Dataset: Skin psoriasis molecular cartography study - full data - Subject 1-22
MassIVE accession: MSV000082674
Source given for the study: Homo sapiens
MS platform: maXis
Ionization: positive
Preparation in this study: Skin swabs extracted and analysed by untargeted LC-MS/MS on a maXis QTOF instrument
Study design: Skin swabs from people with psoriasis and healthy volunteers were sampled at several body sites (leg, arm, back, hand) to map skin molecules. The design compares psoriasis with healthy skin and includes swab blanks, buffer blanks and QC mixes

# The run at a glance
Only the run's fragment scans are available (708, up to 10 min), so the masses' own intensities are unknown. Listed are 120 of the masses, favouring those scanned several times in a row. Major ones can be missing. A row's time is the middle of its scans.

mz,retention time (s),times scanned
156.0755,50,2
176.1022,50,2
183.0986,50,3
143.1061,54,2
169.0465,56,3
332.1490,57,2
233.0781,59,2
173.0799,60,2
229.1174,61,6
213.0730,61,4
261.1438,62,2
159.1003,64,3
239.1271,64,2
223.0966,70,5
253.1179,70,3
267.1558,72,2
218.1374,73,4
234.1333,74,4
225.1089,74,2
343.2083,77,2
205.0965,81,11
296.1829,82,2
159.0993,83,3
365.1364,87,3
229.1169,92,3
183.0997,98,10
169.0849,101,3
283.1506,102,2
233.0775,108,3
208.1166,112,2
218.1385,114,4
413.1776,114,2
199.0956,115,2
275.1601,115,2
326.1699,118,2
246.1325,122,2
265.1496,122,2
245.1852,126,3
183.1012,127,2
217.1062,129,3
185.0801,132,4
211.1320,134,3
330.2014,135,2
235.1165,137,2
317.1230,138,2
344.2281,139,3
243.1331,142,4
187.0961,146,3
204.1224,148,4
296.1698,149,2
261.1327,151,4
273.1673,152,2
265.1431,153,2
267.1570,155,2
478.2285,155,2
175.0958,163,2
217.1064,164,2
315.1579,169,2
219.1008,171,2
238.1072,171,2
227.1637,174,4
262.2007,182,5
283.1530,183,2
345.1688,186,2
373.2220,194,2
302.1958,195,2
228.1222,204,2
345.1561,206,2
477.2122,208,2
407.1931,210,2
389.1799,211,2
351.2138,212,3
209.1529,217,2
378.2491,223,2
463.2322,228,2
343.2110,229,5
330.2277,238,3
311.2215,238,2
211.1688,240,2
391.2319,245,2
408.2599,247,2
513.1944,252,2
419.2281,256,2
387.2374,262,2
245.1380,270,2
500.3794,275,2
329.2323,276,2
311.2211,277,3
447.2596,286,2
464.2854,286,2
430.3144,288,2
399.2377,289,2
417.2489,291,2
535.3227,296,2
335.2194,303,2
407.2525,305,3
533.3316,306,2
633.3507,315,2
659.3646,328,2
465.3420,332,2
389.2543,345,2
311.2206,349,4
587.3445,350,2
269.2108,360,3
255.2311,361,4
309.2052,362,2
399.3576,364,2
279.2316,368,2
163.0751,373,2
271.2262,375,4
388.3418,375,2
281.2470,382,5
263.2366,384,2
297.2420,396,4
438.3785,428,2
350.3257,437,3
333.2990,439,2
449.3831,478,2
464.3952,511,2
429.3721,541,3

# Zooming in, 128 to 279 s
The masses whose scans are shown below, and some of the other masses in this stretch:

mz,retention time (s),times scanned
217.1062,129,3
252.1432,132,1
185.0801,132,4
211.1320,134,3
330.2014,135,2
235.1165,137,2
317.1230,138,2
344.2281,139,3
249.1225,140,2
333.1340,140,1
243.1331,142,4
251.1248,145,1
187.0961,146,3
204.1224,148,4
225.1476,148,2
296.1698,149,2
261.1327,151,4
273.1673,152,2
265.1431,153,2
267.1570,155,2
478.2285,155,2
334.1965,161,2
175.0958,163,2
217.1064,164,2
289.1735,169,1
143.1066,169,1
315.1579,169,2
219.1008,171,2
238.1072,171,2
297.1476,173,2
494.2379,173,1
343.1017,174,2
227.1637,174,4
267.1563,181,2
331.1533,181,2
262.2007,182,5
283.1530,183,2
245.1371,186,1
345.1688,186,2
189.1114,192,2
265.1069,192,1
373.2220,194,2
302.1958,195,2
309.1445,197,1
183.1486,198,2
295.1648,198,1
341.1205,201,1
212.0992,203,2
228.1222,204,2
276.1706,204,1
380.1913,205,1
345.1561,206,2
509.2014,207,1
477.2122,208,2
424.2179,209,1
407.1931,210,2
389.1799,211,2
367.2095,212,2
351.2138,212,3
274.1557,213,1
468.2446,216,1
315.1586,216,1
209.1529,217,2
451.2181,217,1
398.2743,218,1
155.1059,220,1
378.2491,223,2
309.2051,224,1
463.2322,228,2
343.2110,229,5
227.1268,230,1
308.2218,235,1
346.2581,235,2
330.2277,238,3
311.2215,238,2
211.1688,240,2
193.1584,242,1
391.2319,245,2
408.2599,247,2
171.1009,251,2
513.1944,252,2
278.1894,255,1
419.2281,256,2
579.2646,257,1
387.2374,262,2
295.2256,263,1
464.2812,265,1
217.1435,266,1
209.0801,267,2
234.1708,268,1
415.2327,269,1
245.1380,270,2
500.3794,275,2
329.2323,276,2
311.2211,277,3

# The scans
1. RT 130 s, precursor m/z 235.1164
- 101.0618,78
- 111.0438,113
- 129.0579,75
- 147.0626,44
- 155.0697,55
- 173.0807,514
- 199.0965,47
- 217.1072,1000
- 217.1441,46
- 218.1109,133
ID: Ion C10H19O6+, likely [M+H]+ of C10H18O6; structure open.
Possible structures for C10H18O6 [M+H]+ (probability): 6-[2-(2-hydroxyethoxy)ethoxy]-6-oxohexanoic acid, O=C(O)CCCCC(=O)OCCOCCO 53%; bis(2-hydroxyethyl) hexanedioate, O=C(CCCCC(=O)OCCO)OCCO 18%; other 29%

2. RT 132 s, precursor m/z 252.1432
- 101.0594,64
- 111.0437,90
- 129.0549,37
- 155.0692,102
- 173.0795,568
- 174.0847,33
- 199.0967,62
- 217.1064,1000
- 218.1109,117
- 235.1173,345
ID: Appears at about the same time as scan 1, and the two masses fit one molecule, C10H18O6, as [M+H]+ there and [M+NH4]+ here. Tentatively 6-[2-(2-hydroxyethoxy)ethoxy]-6-oxohexanoic acid, O=C(O)CCCCC(=O)OCCOCCO or a related isomer (C10H18O6, [M+NH4]+).
Possible structures for C10H18O6 [M+NH4]+ (probability): 6-[2-(2-hydroxyethoxy)ethoxy]-6-oxohexanoic acid, O=C(O)CCCCC(=O)OCCOCCO 43%; bis(2-hydroxyethyl) hexanedioate, O=C(CCCCC(=O)OCCO)OCCO 16%; bis(2-hydroxyethyl) 2,3-dimethylbutanedioate, CC(C(=O)OCCO)C(C)C(=O)OCCO 4%; CC(=COCCOCCO)C(=O)OCCO 3%; other 34%

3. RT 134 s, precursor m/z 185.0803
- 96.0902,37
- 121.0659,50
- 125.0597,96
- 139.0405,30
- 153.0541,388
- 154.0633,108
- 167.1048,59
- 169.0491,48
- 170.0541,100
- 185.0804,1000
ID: Fragment formulas: 169.0491 C8H9O4+, 153.0541 C8H9O3+, 125.0597 C7H9O2+, 121.0659 C8H9O+. Ion C9H13O4+, likely [M+H]+ of C9H12O4; structure open. Likely class: Phenols.
Possible structures for C9H12O4 [M+H]+ (probability): 3,4,5-Trimethoxyphenol, COc1cc(O)cc(OC)c1OC 22%; ubiquinol-0, COc1c(O)cc(C)c(O)c1OC 7%; 2,4,5-trimethoxyphenol, COc1cc(OC)c(OC)cc1O 7%; 2,3,5-trimethoxyphenol, COc1cc(O)c(OC)c(OC)c1 4%; other 60%

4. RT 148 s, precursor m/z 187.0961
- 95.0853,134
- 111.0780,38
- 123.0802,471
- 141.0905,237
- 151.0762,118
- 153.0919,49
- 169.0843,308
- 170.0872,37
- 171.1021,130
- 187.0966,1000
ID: Fragments: 141.0905 C8H13O2+, 123.0802 C8H11O+. Ion C9H15O4+, likely [M+H]+ of C9H14O4; structure open.
Possible structures for C9H14O4 [M+H]+ (probability): 3-(7-oxooxepan-2-yl)propanoic acid, O=C(O)CCC1CCCCC(=O)O1 6%; other 94%

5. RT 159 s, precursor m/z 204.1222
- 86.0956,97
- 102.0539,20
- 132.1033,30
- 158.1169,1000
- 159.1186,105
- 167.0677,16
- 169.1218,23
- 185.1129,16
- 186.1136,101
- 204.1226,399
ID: Elutes with scan 4, and the two masses fit one molecule, C9H14O4, as [M+H]+ there and [M+NH4]+ here. That would make the ion C9H18NO4+.

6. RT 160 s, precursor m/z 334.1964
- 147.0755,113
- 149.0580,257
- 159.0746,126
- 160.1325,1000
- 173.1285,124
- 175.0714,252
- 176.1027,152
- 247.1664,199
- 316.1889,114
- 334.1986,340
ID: Peaks explained: 247.1664 C11H23N2O4+, 175.0714 C6H11N2O4+, 160.1325 C8H18NO2+. Ion C14H28N3O6+, likely [M+H]+ of C14H27N3O6; structure open. Likely class: Polypeptides.
Possible structures for C14H27N3O6 [M+H]+ (probability): CCOC(=O)C(CC(C)C)NC(=O)C(CO)NC(=O)C(N)CO (in silico) 12%; other 88%

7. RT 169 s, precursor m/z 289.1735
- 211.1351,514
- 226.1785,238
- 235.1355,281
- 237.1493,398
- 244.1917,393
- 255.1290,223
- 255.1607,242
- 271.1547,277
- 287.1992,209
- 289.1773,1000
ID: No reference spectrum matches. No formula scored well.

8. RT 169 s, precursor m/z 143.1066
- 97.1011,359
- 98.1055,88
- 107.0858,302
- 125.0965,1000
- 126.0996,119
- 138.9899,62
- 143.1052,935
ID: Assigned ions: 125.0965 C8H13O+, 97.1011 C7H13+. Ion C8H15O2+, likely [M+H]+ of C8H14O2; structure open. Likely class: Lactones.
Possible structures for C8H14O2 [M+H]+ (probability): CCCC1CCCC(=O)O1 21%; gamma-Octanolactone, CCCCC1CCC(=O)O1 12%; other 67%

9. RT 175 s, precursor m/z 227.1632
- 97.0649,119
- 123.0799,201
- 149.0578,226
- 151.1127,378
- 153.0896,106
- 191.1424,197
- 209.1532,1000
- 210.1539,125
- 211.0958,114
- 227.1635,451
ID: Peaks explained: 209.1532 C13H21O2+, 151.1127 C10H15O+. The ion is C13H23O3+.

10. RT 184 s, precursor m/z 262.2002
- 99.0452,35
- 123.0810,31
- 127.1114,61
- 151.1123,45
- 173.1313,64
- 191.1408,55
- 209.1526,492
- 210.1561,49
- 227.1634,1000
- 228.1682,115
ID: Ion C13H28NO4+, likely [M+NH4]+ of C13H24O4; structure open.

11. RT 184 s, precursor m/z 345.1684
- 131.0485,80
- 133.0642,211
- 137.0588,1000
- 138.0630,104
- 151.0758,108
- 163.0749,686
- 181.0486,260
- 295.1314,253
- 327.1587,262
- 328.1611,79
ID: Peaks explained: 327.1587 C20H23O4+, 295.1314 C19H19O3+, 181.0486 C9H9O4+, 163.0749 C10H11O2+, 137.0588 C8H9O2+, 133.0642 C9H9O+. The ion is C20H25O5+. Likely class: Dibenzylbutane lignans.

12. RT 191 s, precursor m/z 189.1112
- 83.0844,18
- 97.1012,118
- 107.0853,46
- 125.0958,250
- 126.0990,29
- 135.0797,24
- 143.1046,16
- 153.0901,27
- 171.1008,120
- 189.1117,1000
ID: Azelaic acid, C9H16O4, [M+H]+, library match (level 2). SMILES OC(=O)CCCCCCCC(=O)O. Class: Fatty Acyls.

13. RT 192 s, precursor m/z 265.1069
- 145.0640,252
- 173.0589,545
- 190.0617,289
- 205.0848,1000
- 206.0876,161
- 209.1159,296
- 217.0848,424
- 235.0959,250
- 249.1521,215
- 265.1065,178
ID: Assigned product ions: 217.0848 C13H13O3+, 209.1159 C12H17O3+, 205.0848 C12H13O3+, 173.0589 C11H9O2+. The ion is C14H17O5+.
Possible structures for C14H16O5 [M+H]+ (probability): COC(=O)C=CC=Cc1cc(OC)c(O)c(OC)c1 10%; other 90%

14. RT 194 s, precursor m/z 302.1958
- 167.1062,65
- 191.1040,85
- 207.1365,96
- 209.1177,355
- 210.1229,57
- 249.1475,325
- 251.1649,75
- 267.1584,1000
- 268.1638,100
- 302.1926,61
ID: Assigned product ions: 267.1584 C15H23O4+, 209.1177 C12H17O3+. Ion C15H28NO5+, likely [M+NH4]+ of C15H24O5; structure open.

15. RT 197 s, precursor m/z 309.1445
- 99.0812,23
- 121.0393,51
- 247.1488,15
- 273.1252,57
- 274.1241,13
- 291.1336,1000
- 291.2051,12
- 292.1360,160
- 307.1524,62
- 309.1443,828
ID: Ion C15H21N2O5+, likely [M+H]+ of C15H20N2O5; structure open.

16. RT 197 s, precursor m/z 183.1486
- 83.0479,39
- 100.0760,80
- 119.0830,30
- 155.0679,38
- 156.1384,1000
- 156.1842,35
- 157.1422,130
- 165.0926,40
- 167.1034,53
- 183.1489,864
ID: Fragment formulas: 156.1384 C9H18NO+, 100.0760 C5H10NO+. Ion C10H19N2O+, likely [M+H]+ of C10H18N2O; structure open.

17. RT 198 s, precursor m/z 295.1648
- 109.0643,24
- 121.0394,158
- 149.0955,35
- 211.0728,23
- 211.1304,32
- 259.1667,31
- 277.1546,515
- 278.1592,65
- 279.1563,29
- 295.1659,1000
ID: Fragment formulas: 277.1546 C15H21N2O3+, 149.0955 C10H13O+, 121.0394 C6H5N2O+, 109.0643 C7H9O+. Ion formula probably C15H23N2O4+.

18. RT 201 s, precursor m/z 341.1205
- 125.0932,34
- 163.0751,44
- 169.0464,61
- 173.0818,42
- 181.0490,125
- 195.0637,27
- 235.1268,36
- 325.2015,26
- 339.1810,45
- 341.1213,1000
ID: Assigned product ions: 181.0490 C9H9O4+, 173.0818 C8H13O4+, 169.0464 C6H10NaO4+, 163.0751 C10H11O2+. Ion formula probably C14H22NaO8+.

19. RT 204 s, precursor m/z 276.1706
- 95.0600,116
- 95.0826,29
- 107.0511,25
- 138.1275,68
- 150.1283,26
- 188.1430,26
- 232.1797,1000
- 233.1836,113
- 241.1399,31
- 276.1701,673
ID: The ion is C15H22N3O2+.
Possible structures for C15H21N3O2 [M+H]+ (probability): CCCCCc1cccn1C(Cc1cnc[nH]1)C(=O)O (in silico) 12%; other 88%

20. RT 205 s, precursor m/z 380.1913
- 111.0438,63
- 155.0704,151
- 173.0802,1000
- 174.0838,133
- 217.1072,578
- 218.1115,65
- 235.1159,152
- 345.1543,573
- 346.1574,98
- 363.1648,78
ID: Likely O=C(O)CCCCC(=O)OCCOCCOC(=O)CCCCC(=O)O (C16H26O9, [M+NH4]+). Likely class: Carboxylic acids and derivatives.
Possible structures for C16H26O9 [M+NH4]+ (probability): O=C(O)CCCCC(=O)OCCOCCOC(=O)CCCCC(=O)O 77%; other 23%

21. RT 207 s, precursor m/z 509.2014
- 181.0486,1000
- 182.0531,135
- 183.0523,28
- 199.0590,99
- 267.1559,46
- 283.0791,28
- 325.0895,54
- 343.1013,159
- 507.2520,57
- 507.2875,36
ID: Fragment formulas: 343.1013 C15H19O9+, 181.0486 C9H9O4+. Ion C25H33O11+, likely [M+H]+ of C25H32O11; structure open. Likely class: Tannins.

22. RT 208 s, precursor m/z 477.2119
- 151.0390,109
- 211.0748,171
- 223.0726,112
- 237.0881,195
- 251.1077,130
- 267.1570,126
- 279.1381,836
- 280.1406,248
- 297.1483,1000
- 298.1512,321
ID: Peaks explained: 297.1483 C19H21O3+, 279.1381 C19H19O2+, 211.0748 C14H11O2+. Ion C25H33O9+, likely [M+H]+ of C25H32O9; structure open.

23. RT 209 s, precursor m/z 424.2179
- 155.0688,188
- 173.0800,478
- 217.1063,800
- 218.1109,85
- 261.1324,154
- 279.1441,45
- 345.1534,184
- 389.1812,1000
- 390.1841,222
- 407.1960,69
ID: Peaks explained: 389.1812 C18H29O9+, 345.1534 C16H25O8+, 279.1441 C12H23O7+, 261.1324 C12H21O6+, 217.1063 C10H17O5+, 173.0800 C8H13O4+. Ion C18H34NO10+, likely [M+NH4]+ of C18H30O10; structure open. Likely class: Carboxylic acids and derivatives.
Possible structures for C18H30O10 [M+NH4]+ (probability): O=C(CCCCC(=O)OCCOC(=O)CCCCC(=O)OCCO)OCCO 47%; O=C(O)CCCCC(=O)OCCOCCOCCOC(=O)CCCCC(=O)O 6%; other 47%

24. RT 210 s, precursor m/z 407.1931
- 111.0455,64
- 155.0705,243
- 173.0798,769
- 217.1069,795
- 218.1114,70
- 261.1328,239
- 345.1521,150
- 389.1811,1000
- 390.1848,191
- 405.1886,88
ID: Comes out with scan 23, and together they fit one molecule, C18H30O10, as [M+NH4]+ there and [M+H]+ here. So this ion is probably C18H31O10+.

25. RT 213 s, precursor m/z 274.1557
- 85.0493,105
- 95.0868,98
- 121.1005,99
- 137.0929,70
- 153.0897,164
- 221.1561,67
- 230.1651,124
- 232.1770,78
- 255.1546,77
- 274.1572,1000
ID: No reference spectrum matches. No formula scored well. Precursor loses CO2 to 230.1651.

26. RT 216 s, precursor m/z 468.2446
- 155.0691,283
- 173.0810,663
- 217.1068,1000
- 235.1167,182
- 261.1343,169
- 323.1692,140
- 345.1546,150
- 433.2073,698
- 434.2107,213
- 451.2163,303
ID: Ion C20H38NO11+, likely [M+NH4]+ of C20H34O11; structure open. Likely class: Carboxylic acids and derivatives.
Possible structures for C20H34O11 [M+NH4]+ (probability): O=C(O)CCCCC(=O)OCCOCCOC(=O)CCCCC(=O)OCCOCCO (in silico) 11%; other 89%

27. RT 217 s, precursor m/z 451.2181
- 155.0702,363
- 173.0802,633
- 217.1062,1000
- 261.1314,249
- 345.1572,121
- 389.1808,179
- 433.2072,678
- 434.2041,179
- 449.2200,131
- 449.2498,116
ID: Elutes with scan 26, and together they fit one molecule, C20H34O11, as [M+NH4]+ there and [M+H]+ here. So this ion is probably C20H35O11+.
Possible structures for C20H34O11 [M+H]+ (probability): O=C(O)CCCCC(=O)OCCOCCOC(=O)CCCCC(=O)OCCOCCO (in silico) 6%; O=C(CCCCC(=O)OCCOCCOC(=O)CCCCC(=O)OCCO)OCCO (in silico) 4%; other 90%

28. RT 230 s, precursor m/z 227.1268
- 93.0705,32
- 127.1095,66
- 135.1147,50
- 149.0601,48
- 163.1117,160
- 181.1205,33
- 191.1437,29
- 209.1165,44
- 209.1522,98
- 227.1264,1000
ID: The ion is C12H19O4+.

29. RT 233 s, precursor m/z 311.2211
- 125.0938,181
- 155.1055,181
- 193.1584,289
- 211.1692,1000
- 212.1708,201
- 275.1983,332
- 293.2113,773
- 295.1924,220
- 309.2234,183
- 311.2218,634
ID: The ion is C18H31O4+.

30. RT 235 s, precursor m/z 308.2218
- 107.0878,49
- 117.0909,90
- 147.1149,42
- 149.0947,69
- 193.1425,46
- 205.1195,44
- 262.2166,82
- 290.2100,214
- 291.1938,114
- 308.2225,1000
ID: Fragments: 291.1938 C18H27O3+, 290.2100 C18H28NO2+. Ion C18H30NO3+, likely [M+H]+ of C18H29NO3; structure open.
Possible structures for C18H29NO3 [M+H]+ (probability): O=C(O)CC1(CN2CC3(CCCCC3)CC2=O)CCCCC1 7%; 12-(4-hydroxyanilino)dodecanoic acid, O=C(O)CCCCCCCCCCCNc1ccc(O)cc1 3%; other 90%

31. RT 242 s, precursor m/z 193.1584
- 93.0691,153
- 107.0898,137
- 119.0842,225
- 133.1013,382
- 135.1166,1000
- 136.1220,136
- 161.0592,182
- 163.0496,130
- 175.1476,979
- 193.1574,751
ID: The ion is C13H21O+.
Possible structures for C13H20O [M+H]+ (probability): Ionone, CC(=O)C=CC1C(C)=CCCC1(C)C 44%; 1-(3-methyl-6-prop-1-en-2-ylcyclohex-2-en-1-yl)propan-2-one, C=C(C)C1CCC(C)=CC1CC(C)=O 5%; other 51%

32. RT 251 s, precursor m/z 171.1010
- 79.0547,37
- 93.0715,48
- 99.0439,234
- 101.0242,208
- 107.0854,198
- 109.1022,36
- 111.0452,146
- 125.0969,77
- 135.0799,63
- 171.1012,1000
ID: The ion is C9H15O3+. May be an in-source fragment.

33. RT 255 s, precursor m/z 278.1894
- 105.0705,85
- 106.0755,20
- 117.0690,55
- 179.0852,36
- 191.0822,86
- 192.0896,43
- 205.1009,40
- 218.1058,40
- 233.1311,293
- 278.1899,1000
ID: Peaks explained: 233.1311 C18H17+, 117.0690 C9H9+, 105.0705 C8H9+. The ion is C20H24N+. Likely class: Dibenzocycloheptenes.

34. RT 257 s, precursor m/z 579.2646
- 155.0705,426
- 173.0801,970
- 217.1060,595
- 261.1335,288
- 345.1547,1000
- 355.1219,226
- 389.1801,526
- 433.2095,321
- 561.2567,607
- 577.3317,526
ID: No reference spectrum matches. Tentative formulas, best first: C27H39N4O10+, score 0.18. Precursor loses H2O to 561.2567, C6H10O4 to 433.2095.

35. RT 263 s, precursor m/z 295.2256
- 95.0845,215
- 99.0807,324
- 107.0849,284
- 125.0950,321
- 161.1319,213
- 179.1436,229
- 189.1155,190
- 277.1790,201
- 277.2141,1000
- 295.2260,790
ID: The ion is C18H31O3+.

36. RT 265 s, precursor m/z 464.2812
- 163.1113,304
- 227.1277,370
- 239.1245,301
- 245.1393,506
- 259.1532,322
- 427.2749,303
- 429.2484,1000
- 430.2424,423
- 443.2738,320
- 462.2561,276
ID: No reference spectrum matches. No formula scored well.

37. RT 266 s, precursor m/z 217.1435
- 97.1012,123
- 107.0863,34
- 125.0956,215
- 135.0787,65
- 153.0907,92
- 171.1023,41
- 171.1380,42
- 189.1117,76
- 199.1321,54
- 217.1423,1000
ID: Assigned product ions: 153.0907 C9H13O2+, 125.0956 C8H13O+, 97.1012 C7H13+. The ion is C11H21O4+.

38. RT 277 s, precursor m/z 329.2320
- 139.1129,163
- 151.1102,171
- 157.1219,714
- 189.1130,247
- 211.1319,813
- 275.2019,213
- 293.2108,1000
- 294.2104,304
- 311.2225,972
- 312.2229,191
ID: Ion C18H33O5+, likely [M+H]+ of C18H32O5; structure open.

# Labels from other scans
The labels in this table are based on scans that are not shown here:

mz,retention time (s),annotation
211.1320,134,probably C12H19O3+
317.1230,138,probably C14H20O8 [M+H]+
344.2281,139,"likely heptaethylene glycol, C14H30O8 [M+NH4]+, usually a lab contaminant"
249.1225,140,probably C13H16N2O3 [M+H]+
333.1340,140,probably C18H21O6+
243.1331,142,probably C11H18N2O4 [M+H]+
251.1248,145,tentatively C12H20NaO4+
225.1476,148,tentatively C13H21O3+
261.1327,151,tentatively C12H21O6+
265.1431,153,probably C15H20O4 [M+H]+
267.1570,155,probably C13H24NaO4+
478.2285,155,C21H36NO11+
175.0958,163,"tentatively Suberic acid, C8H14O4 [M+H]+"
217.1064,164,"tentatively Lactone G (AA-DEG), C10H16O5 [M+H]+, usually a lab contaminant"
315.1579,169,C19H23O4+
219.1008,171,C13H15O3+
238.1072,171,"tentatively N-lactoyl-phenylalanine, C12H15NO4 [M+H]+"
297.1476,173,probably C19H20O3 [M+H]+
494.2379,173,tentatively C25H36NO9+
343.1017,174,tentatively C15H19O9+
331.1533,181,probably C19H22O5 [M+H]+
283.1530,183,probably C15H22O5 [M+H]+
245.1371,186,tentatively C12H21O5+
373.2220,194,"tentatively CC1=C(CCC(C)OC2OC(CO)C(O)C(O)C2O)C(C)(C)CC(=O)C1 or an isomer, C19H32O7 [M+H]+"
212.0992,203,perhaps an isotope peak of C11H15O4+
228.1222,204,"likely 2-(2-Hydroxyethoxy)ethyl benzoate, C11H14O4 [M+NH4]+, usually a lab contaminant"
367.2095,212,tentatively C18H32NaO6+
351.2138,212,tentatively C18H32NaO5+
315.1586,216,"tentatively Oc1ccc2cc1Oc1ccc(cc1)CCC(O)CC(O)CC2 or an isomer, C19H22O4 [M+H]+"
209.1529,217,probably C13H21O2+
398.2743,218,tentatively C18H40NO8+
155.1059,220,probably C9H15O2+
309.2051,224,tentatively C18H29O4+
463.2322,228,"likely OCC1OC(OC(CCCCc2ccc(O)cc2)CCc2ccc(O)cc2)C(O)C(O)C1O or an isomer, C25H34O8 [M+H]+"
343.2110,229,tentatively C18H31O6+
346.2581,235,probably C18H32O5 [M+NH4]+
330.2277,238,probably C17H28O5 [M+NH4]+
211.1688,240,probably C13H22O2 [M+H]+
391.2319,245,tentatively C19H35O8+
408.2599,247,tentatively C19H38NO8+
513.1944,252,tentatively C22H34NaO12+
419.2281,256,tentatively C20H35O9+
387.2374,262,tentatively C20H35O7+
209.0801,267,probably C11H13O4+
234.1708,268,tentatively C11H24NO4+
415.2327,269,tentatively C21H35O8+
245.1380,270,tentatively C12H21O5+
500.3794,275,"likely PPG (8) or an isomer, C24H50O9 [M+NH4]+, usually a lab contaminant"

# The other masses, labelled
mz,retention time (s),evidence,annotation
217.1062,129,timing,"probably [M+H-H2O]+ of the molecule that gives 252.1432 (C10H18O6), usually a lab contaminant"
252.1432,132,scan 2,"tentatively 6-[2-(2-hydroxyethoxy)ethoxy]-6-oxohexanoic acid or an isomer, C10H18O6 [M+NH4]+, usually a lab contaminant"
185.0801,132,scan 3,probably C9H12O4 [M+H]+
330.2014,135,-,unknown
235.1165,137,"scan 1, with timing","probably [M+H]+ of the molecule that gives 252.1432 (C10H18O6), usually a lab contaminant"
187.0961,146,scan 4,probably C9H14O4 [M+H]+
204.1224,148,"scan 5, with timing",probably [M+NH4]+ of the molecule that gives 187.0961 (C9H14O4)
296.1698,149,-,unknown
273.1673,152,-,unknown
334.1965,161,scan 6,probably C14H27N3O6 [M+H]+
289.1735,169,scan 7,unknown
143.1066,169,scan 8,probably C8H14O2 [M+H]+
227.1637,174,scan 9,C13H23O3+
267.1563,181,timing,probably [M+Na]+ of the molecule that gives 262.2007 (C13H24O4)
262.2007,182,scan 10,probably C13H24O4 [M+NH4]+
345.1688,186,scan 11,C20H25O5+
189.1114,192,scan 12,"putatively Azelaic acid, C9H16O4 [M+H]+"
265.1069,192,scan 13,C14H17O5+
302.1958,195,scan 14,probably C15H24O5 [M+NH4]+
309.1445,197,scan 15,probably C15H20N2O5 [M+H]+
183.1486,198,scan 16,probably C10H18N2O [M+H]+
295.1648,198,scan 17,tentatively C15H23N2O4+
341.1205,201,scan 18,tentatively C14H22NaO8+
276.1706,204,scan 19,C15H22N3O2+
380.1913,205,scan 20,"likely O=C(O)CCCCC(=O)OCCOCCOC(=O)CCCCC(=O)O, C16H26O9 [M+NH4]+, usually a lab contaminant"
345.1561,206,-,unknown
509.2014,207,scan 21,probably C25H32O11 [M+H]+
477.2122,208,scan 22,probably C25H32O9 [M+H]+
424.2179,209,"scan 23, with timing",probably [M+NH4]+ of the molecule that gives 407.1931 (C18H30O10)
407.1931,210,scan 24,probably C18H30O10 [M+H]+
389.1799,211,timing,probably [M+H-H2O]+ of the molecule that gives 407.1931 (C18H30O10)
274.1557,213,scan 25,unknown
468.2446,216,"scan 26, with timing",probably [M+NH4]+ of the molecule that gives 451.2181 (C20H34O11)
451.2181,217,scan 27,probably C20H34O11 [M+H]+
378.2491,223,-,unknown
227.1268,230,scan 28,C12H19O4+
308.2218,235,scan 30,probably C18H29NO3 [M+H]+
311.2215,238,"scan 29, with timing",probably [M+H-H2O]+ of the molecule that gives 346.2581 (C18H32O5)
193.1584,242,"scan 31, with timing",probably [M+H-H2O]+ of the molecule that gives 211.1688 (C13H22O2)
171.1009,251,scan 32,C9H15O3+
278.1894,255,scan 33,C20H24N+
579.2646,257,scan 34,unknown
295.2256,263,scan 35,C18H31O3+
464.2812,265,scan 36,unknown
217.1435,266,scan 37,C11H21O4+
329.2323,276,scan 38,probably C18H32O5 [M+H]+
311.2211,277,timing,probably [M+H-H2O]+ of the molecule that gives 329.2323 (C18H32O5)

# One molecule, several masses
- At 132 s, 3 masses probably come from one molecule, tentatively 6-[2-(2-hydroxyethoxy)ethoxy]-6-oxohexanoic acid or an isomer (C10H18O6), usually a lab contaminant: 252.1432 [M+NH4]+, 235.1165 [M+H]+ and 217.1062 [M+H-H2O]+.
- At 146 s, 2 masses probably come from one molecule, C9H14O4: 187.0961 [M+H]+ and 204.1224 [M+NH4]+.
- At 182 s, 2 masses probably come from one molecule, C13H24O4: 262.2007 [M+NH4]+ and 267.1563 [M+Na]+.
- At 210 s, 3 masses probably come from one molecule, C18H30O10: 407.1931 [M+H]+, 424.2179 [M+NH4]+ and 389.1799 [M+H-H2O]+.
- At 217 s, 2 masses probably come from one molecule, C20H34O11: 451.2181 [M+H]+ and 468.2446 [M+NH4]+.
- At 235 s, 2 masses probably come from one molecule, C18H32O5: 346.2581 [M+NH4]+ and 311.2215 [M+H-H2O]+.
- At 240 s, 2 masses probably come from one molecule, C13H22O2: 211.1688 [M+H]+ and 193.1584 [M+H-H2O]+.
- At 276 s, 2 masses probably come from one molecule, C18H32O5: 329.2323 [M+H]+ and 311.2211 [M+H-H2O]+.